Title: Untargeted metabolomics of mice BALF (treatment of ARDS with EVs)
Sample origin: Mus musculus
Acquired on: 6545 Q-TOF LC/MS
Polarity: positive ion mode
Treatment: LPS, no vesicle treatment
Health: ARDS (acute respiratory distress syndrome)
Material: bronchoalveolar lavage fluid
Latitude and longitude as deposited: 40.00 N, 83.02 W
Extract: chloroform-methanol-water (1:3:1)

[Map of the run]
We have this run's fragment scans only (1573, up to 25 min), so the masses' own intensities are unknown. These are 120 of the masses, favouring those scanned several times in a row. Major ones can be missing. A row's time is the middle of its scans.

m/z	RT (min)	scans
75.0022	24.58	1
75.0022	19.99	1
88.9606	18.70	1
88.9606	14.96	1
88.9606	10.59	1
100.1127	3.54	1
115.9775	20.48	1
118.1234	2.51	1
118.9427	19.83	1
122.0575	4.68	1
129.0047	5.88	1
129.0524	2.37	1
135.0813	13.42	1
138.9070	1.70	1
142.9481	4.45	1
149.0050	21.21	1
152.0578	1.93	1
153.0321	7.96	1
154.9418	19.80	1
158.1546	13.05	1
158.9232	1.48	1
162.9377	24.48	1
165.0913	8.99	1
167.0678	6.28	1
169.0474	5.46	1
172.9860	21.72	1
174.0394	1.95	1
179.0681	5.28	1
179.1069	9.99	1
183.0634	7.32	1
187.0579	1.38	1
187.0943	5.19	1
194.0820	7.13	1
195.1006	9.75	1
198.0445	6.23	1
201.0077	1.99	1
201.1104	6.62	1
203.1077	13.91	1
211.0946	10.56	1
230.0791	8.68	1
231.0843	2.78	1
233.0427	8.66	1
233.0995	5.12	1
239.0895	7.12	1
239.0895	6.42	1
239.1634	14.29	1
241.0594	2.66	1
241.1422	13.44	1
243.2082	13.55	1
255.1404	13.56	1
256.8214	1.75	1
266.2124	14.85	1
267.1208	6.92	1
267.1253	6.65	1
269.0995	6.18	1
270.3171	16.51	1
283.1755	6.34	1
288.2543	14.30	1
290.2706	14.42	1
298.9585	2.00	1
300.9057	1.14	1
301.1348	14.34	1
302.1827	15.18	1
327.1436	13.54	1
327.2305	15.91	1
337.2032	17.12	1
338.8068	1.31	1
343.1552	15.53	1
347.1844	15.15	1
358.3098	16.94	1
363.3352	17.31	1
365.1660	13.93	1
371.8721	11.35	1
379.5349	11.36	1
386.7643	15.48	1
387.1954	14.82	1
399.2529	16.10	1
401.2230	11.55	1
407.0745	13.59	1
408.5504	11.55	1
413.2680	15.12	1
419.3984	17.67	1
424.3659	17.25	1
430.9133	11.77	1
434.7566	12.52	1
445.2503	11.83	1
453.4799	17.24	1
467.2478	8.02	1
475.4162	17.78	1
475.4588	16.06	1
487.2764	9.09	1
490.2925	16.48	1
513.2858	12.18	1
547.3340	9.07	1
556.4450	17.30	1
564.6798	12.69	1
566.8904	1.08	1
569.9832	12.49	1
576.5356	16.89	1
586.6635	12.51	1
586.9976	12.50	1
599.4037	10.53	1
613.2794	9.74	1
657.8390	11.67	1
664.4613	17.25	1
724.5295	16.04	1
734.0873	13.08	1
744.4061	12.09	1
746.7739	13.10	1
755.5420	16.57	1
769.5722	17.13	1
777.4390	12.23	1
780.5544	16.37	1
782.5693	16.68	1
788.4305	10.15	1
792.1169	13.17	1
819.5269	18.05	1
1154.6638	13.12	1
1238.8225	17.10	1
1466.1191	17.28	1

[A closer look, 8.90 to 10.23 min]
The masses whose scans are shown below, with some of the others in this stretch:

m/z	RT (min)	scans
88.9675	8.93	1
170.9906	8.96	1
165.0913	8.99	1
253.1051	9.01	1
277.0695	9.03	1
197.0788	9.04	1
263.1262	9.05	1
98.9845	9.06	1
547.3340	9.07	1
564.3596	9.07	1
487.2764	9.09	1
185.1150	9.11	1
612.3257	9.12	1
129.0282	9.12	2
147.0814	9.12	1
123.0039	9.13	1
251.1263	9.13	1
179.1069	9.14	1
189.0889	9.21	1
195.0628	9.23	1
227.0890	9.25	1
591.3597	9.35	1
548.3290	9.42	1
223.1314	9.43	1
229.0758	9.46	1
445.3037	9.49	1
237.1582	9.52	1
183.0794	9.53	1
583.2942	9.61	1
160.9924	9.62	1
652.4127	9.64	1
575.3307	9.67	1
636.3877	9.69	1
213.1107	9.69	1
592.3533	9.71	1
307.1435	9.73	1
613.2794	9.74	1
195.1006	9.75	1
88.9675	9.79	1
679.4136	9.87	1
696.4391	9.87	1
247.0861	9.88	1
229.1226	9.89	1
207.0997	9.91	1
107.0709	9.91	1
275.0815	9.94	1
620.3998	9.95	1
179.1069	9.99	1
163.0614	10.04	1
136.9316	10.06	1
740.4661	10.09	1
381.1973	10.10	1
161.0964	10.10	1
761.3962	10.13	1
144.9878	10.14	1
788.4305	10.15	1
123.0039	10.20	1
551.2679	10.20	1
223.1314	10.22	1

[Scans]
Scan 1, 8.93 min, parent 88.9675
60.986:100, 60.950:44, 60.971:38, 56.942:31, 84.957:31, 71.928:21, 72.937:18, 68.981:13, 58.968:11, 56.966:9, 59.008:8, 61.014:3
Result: Likely inorganic or metal-containing ion. (p = 0.80)

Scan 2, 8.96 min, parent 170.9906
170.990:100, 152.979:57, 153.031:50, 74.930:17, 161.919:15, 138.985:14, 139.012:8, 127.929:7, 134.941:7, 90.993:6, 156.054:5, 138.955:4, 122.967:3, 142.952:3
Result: Likely inorganic or metal-containing ion. A better scan would help confirm this. (p = 0.77)

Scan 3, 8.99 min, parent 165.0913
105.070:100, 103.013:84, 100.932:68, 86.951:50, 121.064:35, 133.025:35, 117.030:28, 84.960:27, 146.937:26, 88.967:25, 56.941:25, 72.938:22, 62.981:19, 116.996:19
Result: Ion formula C10H13O2+; adduct and structure open. A better scan would help confirm this. Much of the strong signal is not assigned to this ion.

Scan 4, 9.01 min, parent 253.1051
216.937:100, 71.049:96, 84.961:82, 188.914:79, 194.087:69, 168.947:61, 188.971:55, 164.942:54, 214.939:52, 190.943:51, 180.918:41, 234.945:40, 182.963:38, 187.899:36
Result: Not annotated.

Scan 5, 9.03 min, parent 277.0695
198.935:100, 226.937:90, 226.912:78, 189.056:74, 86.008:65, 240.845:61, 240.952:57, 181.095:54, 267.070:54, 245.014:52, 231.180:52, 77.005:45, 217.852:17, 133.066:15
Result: Ion formula C12H14NaO6+; adduct and structure open. This ion alone may not settle the call. Much of the strong signal is not assigned to this ion.

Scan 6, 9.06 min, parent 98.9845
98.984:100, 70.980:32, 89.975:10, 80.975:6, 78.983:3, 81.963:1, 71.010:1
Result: Likely inorganic or metal-containing ion. A better scan would help confirm this. (p = 0.72)

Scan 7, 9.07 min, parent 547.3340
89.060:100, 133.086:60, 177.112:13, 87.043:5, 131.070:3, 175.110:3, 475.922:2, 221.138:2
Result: [M+H]+ of C24H50O13; probably dodecaethylene glycol, OCCOCCOCCOCCOCCOCCOCCOCCOCCOCCOCCOCCO or a near isomer. (p = 0.81).
Chance of each structure for C24H50O13 [M+H]+: dodecaethylene glycol, OCCOCCOCCOCCOCCOCCOCCOCCOCCOCCOCCOCCO, p=0.47 | other, p=0.53
Peak assignments: 177.112 C8H17O4+ | 133.086 C6H13O3+ | 89.060 C4H9O2+ | 87.043 C4H7O2+

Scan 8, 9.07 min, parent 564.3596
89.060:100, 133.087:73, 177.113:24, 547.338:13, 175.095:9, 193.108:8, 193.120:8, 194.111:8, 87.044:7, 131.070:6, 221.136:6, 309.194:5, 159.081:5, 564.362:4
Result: Comes out with scan 7, and the two masses fit one molecule, C24H50O13, as [M+H]+ there and [M+NH4]+ here. Level 3: C24H50O13 | [M+NH4]+ | dodecaethylene glycol or isomer | C(COCCOCCOCCOCCOCCOCCO)OCCOCCOCCOCCOCCO.
Peak assignments: 564.362 precursor | 547.338 C24H51O13+ (NH3 lost) | 177.113 C8H17O4+ | 133.087 C6H13O3+ | 131.070 C6H11O3+ | 89.060 C4H9O2+ | 87.044 C4H7O2+

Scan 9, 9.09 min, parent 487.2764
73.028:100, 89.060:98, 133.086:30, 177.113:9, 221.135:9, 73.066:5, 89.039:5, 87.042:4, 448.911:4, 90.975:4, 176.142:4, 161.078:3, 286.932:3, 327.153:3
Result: Tentative composition C21H43O12+. This ion alone may not settle the call. (p = 0.86).
Peak assignments: 177.113 C8H17O4+ | 133.086 C6H13O3+ | 89.060 C4H9O2+ | 89.039 C7H5+ | 73.028 C3H5O2+

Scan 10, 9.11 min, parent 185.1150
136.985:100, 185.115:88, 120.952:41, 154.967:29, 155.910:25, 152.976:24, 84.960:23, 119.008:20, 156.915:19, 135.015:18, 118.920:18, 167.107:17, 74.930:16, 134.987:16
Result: Ion formula C8H18NaO3+; adduct and structure open. This ion alone may not settle the call. Much of the strong signal is not assigned to this ion.

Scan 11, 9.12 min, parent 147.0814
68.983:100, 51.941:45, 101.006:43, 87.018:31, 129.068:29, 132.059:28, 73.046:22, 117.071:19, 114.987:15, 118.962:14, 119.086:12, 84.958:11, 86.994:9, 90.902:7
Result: Tentative composition C10H11O+. May be an in-source fragment. Much of the strong signal is not assigned to this ion.

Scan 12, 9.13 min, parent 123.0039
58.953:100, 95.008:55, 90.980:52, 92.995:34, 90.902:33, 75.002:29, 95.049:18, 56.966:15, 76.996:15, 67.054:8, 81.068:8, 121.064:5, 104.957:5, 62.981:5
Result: Likely inorganic or metal-containing ion. A better scan would help confirm this. (p = 0.73)

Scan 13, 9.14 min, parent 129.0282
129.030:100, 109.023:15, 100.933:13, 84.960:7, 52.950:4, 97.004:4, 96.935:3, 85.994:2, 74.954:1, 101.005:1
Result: Likely inorganic or metal-containing ion. (p = 0.80)

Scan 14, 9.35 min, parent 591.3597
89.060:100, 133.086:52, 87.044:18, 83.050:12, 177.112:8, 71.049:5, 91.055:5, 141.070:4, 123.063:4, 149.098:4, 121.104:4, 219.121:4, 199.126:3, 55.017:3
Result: [M+H]+ of C26H54O14: HO-PEG13-OH, OCCOCCOCCOCCOCCOCCOCCOCCOCCOCCOCCOCCOCCO. (p = 0.91).
Chance of each structure for C26H54O14 [M+H]+: HO-PEG13-OH, OCCOCCOCCOCCOCCOCCOCCOCCOCCOCCOCCOCCOCCO, p=0.91 | other, p=0.09
Peak assignments: 177.112 C8H17O4+ | 141.070 C11H9+ | 133.086 C6H13O3+ | 91.055 C7H7+ | 89.060 C4H9O2+ | 87.044 C4H7O2+ | 83.050 C5H7O+ | 71.049 C4H7O+

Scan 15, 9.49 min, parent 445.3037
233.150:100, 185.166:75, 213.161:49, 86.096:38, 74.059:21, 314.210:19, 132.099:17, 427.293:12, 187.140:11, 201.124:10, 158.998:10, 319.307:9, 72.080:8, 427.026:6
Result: Likely formula C21H40N4O6 ([M+H]+, ion C21H41N4O6+). (p = 0.95).
Peak assignments: 427.293 C21H39N4O5+ (H2O lost) | 233.150 C10H21N2O4+ | 213.161 C11H21N2O2+ | 201.124 C9H17N2O3+ | 185.166 C10H21N2O+ | 86.096 C5H12N+ | 74.059 C3H8NO+ | 72.080 C4H10N+

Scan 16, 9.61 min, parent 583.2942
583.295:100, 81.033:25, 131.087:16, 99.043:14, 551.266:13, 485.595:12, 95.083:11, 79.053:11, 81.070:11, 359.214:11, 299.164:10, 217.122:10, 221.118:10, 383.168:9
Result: Neutral losses: CH4O to 551.266.

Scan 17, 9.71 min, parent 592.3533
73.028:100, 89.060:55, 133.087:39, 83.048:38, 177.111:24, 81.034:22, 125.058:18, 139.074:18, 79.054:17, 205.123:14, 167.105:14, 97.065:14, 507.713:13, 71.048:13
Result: No annotation.

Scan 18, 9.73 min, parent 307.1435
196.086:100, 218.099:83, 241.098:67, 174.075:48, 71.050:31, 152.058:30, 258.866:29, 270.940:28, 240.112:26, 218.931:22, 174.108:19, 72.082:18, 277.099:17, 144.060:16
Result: No annotation.

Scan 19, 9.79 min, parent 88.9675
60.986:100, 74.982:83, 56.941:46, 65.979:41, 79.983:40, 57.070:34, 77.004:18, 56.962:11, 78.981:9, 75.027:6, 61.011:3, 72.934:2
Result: Likely inorganic or metal-containing ion. A better scan would help confirm this. (p = 0.69)

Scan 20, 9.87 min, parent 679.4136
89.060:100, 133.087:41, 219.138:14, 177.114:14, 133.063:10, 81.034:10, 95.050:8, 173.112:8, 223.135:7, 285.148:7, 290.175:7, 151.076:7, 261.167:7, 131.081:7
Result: Likely HO-PEG15-OH, OCCOCCOCCOCCOCCOCCOCCOCCOCCOCCOCCOCCOCCOCCOCCO (C30H62O16, [M+H]+). (p = 0.89).
Chance of each structure for C30H62O16 [M+H]+: HO-PEG15-OH, OCCOCCOCCOCCOCCOCCOCCOCCOCCOCCOCCOCCOCCOCCOCCO, p=0.89 | other, p=0.11
Peak assignments: 285.148 C18H21O3+ | 219.138 C14H19O2+ | 177.114 C8H17O4+ | 151.076 C9H11O2+ | 133.087 C6H13O3+ | 95.050 C6H7O+ | 89.060 C4H9O2+ | 81.034 C5H5O+

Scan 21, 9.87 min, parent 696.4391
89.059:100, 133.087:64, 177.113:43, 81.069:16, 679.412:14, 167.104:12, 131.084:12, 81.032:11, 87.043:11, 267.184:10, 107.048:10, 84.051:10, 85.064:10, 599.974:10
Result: Comes out with scan 20, and together they fit one molecule, C30H62O16, as [M+H]+ there and [M+NH4]+ here. Likely HO-PEG15-OH, OCCOCCOCCOCCOCCOCCOCCOCCOCCOCCOCCOCCOCCOCCOCCO (C30H62O16, [M+NH4]+). (p = 0.83).
Chance of each structure for C30H62O16 [M+NH4]+: HO-PEG15-OH, OCCOCCOCCOCCOCCOCCOCCOCCOCCOCCOCCOCCOCCOCCOCCO, p=0.83 | other, p=0.17
Peak assignments: 679.412 C30H63O16+ (NH3 lost) | 177.113 C8H17O4+ | 133.087 C6H13O3+ | 107.048 C7H7O+ | 89.059 C4H9O2+ | 85.064 C5H9O+ | 81.069 C6H9+

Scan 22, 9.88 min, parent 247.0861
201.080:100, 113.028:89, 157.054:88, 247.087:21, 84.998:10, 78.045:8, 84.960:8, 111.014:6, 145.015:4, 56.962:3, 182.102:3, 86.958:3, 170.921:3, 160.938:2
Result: Reads as calcium adduct ion (CaC9H19O5+). (p = 0.79)

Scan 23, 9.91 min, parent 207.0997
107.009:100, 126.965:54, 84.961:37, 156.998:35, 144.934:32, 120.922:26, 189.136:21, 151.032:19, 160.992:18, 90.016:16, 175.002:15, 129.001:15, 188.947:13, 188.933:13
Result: Tentative composition C10H16NaO3+. This ion alone may not settle the call. Much of the strong signal is not assigned to this ion.

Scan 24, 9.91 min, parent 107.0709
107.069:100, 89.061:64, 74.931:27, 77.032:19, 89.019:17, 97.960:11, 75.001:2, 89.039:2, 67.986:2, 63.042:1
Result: Neutral losses: H2O to 89.061.

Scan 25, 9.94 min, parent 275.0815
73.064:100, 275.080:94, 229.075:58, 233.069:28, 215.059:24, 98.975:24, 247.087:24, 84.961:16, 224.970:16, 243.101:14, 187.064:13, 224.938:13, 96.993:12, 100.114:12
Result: Reads as calcium adduct ion (CaC10H19O6+). (p = 0.63)

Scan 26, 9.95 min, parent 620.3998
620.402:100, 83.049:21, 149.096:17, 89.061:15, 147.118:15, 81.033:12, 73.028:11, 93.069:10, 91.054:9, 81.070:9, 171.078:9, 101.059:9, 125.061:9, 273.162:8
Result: Not annotated.

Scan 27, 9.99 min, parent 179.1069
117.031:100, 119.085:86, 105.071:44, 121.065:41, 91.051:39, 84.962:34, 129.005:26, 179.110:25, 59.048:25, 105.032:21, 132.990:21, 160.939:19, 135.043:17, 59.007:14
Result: Likely formula C11H14O2 ([M+H]+, ion C11H15O2+). Much of the strong signal is not assigned to this ion.

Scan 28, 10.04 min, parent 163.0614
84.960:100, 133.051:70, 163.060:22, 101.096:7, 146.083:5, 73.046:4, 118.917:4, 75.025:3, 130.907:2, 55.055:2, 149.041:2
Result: Tentative composition C6H11O5+. Much of the strong signal is not assigned to this ion.

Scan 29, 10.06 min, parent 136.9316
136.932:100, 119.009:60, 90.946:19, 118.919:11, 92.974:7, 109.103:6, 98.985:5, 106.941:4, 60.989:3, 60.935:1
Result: Likely inorganic or metal-containing ion. (p = 0.80)

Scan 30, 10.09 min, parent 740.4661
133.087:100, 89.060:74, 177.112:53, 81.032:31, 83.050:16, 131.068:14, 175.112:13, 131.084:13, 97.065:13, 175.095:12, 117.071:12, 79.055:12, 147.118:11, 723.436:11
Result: [M+NH4]+ of C32H66O17: HO-PEG16-OH, OCCOCCOCCOCCOCCOCCOCCOCCOCCOCCOCCOCCOCCOCCOCCOCCO. (p = 0.92).
Chance of each structure for C32H66O17 [M+NH4]+: HO-PEG16-OH, OCCOCCOCCOCCOCCOCCOCCOCCOCCOCCOCCOCCOCCOCCOCCOCCO, p=0.92 | other, p=0.08
Peak assignments: 723.436 C32H67O17+ (NH3 lost) | 177.112 C8H17O4+ | 175.112 C12H15O+ | 147.118 C11H15+ | 133.087 C6H13O3+ | 117.071 C9H9+ | 97.065 C6H9O+ | 89.060 C4H9O2+ | 83.050 C5H7O+ | 79.055 C6H7+

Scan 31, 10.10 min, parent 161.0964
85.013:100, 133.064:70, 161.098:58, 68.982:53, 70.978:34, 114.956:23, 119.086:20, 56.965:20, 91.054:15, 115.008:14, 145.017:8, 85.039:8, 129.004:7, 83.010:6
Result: Neutral losses: C2H4 to 133.064, C2H2O to 119.086.

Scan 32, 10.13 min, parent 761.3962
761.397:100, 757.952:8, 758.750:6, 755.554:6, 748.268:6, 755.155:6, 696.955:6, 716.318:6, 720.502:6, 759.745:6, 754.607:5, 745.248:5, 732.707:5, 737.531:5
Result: Elutes with scan 30, and the two masses fit one molecule, C32H66O17, as [M+NH4]+ there and [M+K]+ here. That would make the ion C32H66KO17+.

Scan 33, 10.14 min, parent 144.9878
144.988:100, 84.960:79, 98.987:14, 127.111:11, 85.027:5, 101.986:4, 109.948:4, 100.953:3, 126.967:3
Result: Likely inorganic or metal-containing ion. (p = 0.80)

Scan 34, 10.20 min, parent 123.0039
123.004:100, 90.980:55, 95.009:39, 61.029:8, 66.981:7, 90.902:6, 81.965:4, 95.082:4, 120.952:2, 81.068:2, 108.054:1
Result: Likely inorganic or metal-containing ion. (p = 0.80)

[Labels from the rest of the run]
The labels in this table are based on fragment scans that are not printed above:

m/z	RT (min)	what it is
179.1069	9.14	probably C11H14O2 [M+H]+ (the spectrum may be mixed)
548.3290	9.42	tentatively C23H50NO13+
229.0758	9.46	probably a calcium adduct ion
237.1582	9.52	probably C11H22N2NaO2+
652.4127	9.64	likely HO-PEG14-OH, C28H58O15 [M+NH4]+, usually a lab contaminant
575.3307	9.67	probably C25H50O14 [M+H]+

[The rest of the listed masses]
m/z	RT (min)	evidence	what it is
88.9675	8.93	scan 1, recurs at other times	probably an inorganic or metal-containing ion (perhaps background, or a peak's tail)
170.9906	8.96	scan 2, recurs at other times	probably an inorganic or metal-containing ion (perhaps background, or a peak's tail)
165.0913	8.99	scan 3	probably C10H13O2+ (the spectrum may be mixed)
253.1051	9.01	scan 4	not assigned
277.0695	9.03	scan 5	probably C12H14NaO6+ (the spectrum may be mixed)
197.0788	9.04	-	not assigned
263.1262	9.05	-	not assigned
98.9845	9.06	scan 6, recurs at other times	probably an inorganic or metal-containing ion (perhaps background, or a peak's tail)
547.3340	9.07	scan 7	likely dodecaethylene glycol or an isomer, C24H50O13 [M+H]+, usually a lab contaminant
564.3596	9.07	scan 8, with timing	probably [M+NH4]+ of the molecule that gives 547.3340 (likely dodecaethylene glycol or an isomer), usually a lab contaminant
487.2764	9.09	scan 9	tentatively C21H43O12+
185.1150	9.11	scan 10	probably C8H18NaO3+ (the spectrum may be mixed)
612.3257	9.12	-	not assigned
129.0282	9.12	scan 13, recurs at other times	probably an inorganic or metal-containing ion (perhaps background, or a peak's tail)
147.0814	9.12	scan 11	tentatively C10H11O+ (the spectrum may be mixed)
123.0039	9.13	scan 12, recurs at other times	probably an inorganic or metal-containing ion (perhaps background, or a peak's tail)
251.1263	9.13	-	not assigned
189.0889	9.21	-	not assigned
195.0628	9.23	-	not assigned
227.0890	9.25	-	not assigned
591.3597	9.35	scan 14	HO-PEG13-OH, C26H54O14 [M+H]+, usually a lab contaminant
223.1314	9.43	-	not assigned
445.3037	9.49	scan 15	probably C21H40N4O6 [M+H]+
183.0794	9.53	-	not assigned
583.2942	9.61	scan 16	not assigned
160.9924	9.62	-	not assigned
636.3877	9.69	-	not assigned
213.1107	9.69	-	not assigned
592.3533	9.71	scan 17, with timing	probably [M+NH4]+ of the molecule that gives 575.3307 (C25H50O14)
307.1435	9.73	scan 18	not assigned
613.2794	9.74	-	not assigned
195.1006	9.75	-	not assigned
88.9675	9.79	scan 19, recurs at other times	probably an inorganic or metal-containing ion (perhaps background, or a peak's tail)
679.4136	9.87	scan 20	likely HO-PEG15-OH, C30H62O16 [M+H]+, usually a lab contaminant
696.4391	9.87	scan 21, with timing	probably [M+NH4]+ of the molecule that gives 679.4136 (likely HO-PEG15-OH), usually a lab contaminant
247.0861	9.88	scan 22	probably a calcium adduct ion
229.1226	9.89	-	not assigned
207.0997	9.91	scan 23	tentatively C10H16NaO3+ (the spectrum may be mixed)
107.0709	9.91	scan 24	not assigned
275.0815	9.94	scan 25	probably a calcium adduct ion
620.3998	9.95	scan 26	not assigned
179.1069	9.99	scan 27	probably C11H14O2 [M+H]+ (the spectrum may be mixed)
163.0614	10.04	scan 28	tentatively C6H11O5+ (the spectrum may be mixed)
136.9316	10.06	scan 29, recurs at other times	probably an inorganic or metal-containing ion (perhaps background, or a peak's tail)
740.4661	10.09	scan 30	HO-PEG16-OH, C32H66O17 [M+NH4]+, usually a lab contaminant
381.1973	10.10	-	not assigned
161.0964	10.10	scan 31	not assigned
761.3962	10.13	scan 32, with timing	probably [M+K]+ of the molecule that gives 740.4661 (HO-PEG16-OH), usually a lab contaminant
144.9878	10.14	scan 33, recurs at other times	probably an inorganic or metal-containing ion (perhaps background, or a peak's tail)
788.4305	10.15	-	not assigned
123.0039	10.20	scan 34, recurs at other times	probably an inorganic or metal-containing ion (perhaps background, or a peak's tail)
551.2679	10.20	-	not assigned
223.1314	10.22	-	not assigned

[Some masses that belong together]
- At 9.07 min, 2 masses probably come from one molecule, likely dodecaethylene glycol or an isomer (C24H50O13), usually a lab contaminant: 547.3340 [M+H]+ and 564.3596 [M+NH4]+.
- At 9.67 min, 2 masses probably come from one molecule, C25H50O14: 575.3307 [M+H]+ and 592.3533 [M+NH4]+.
- At 9.87 min, 2 masses probably come from one molecule, likely HO-PEG15-OH (C30H62O16), usually a lab contaminant: 679.4136 [M+H]+ and 696.4391 [M+NH4]+.
- At 10.09 min, 2 masses probably come from one molecule, HO-PEG16-OH (C32H66O17), usually a lab contaminant: 740.4661 [M+NH4]+ and 761.3962 [M+K]+.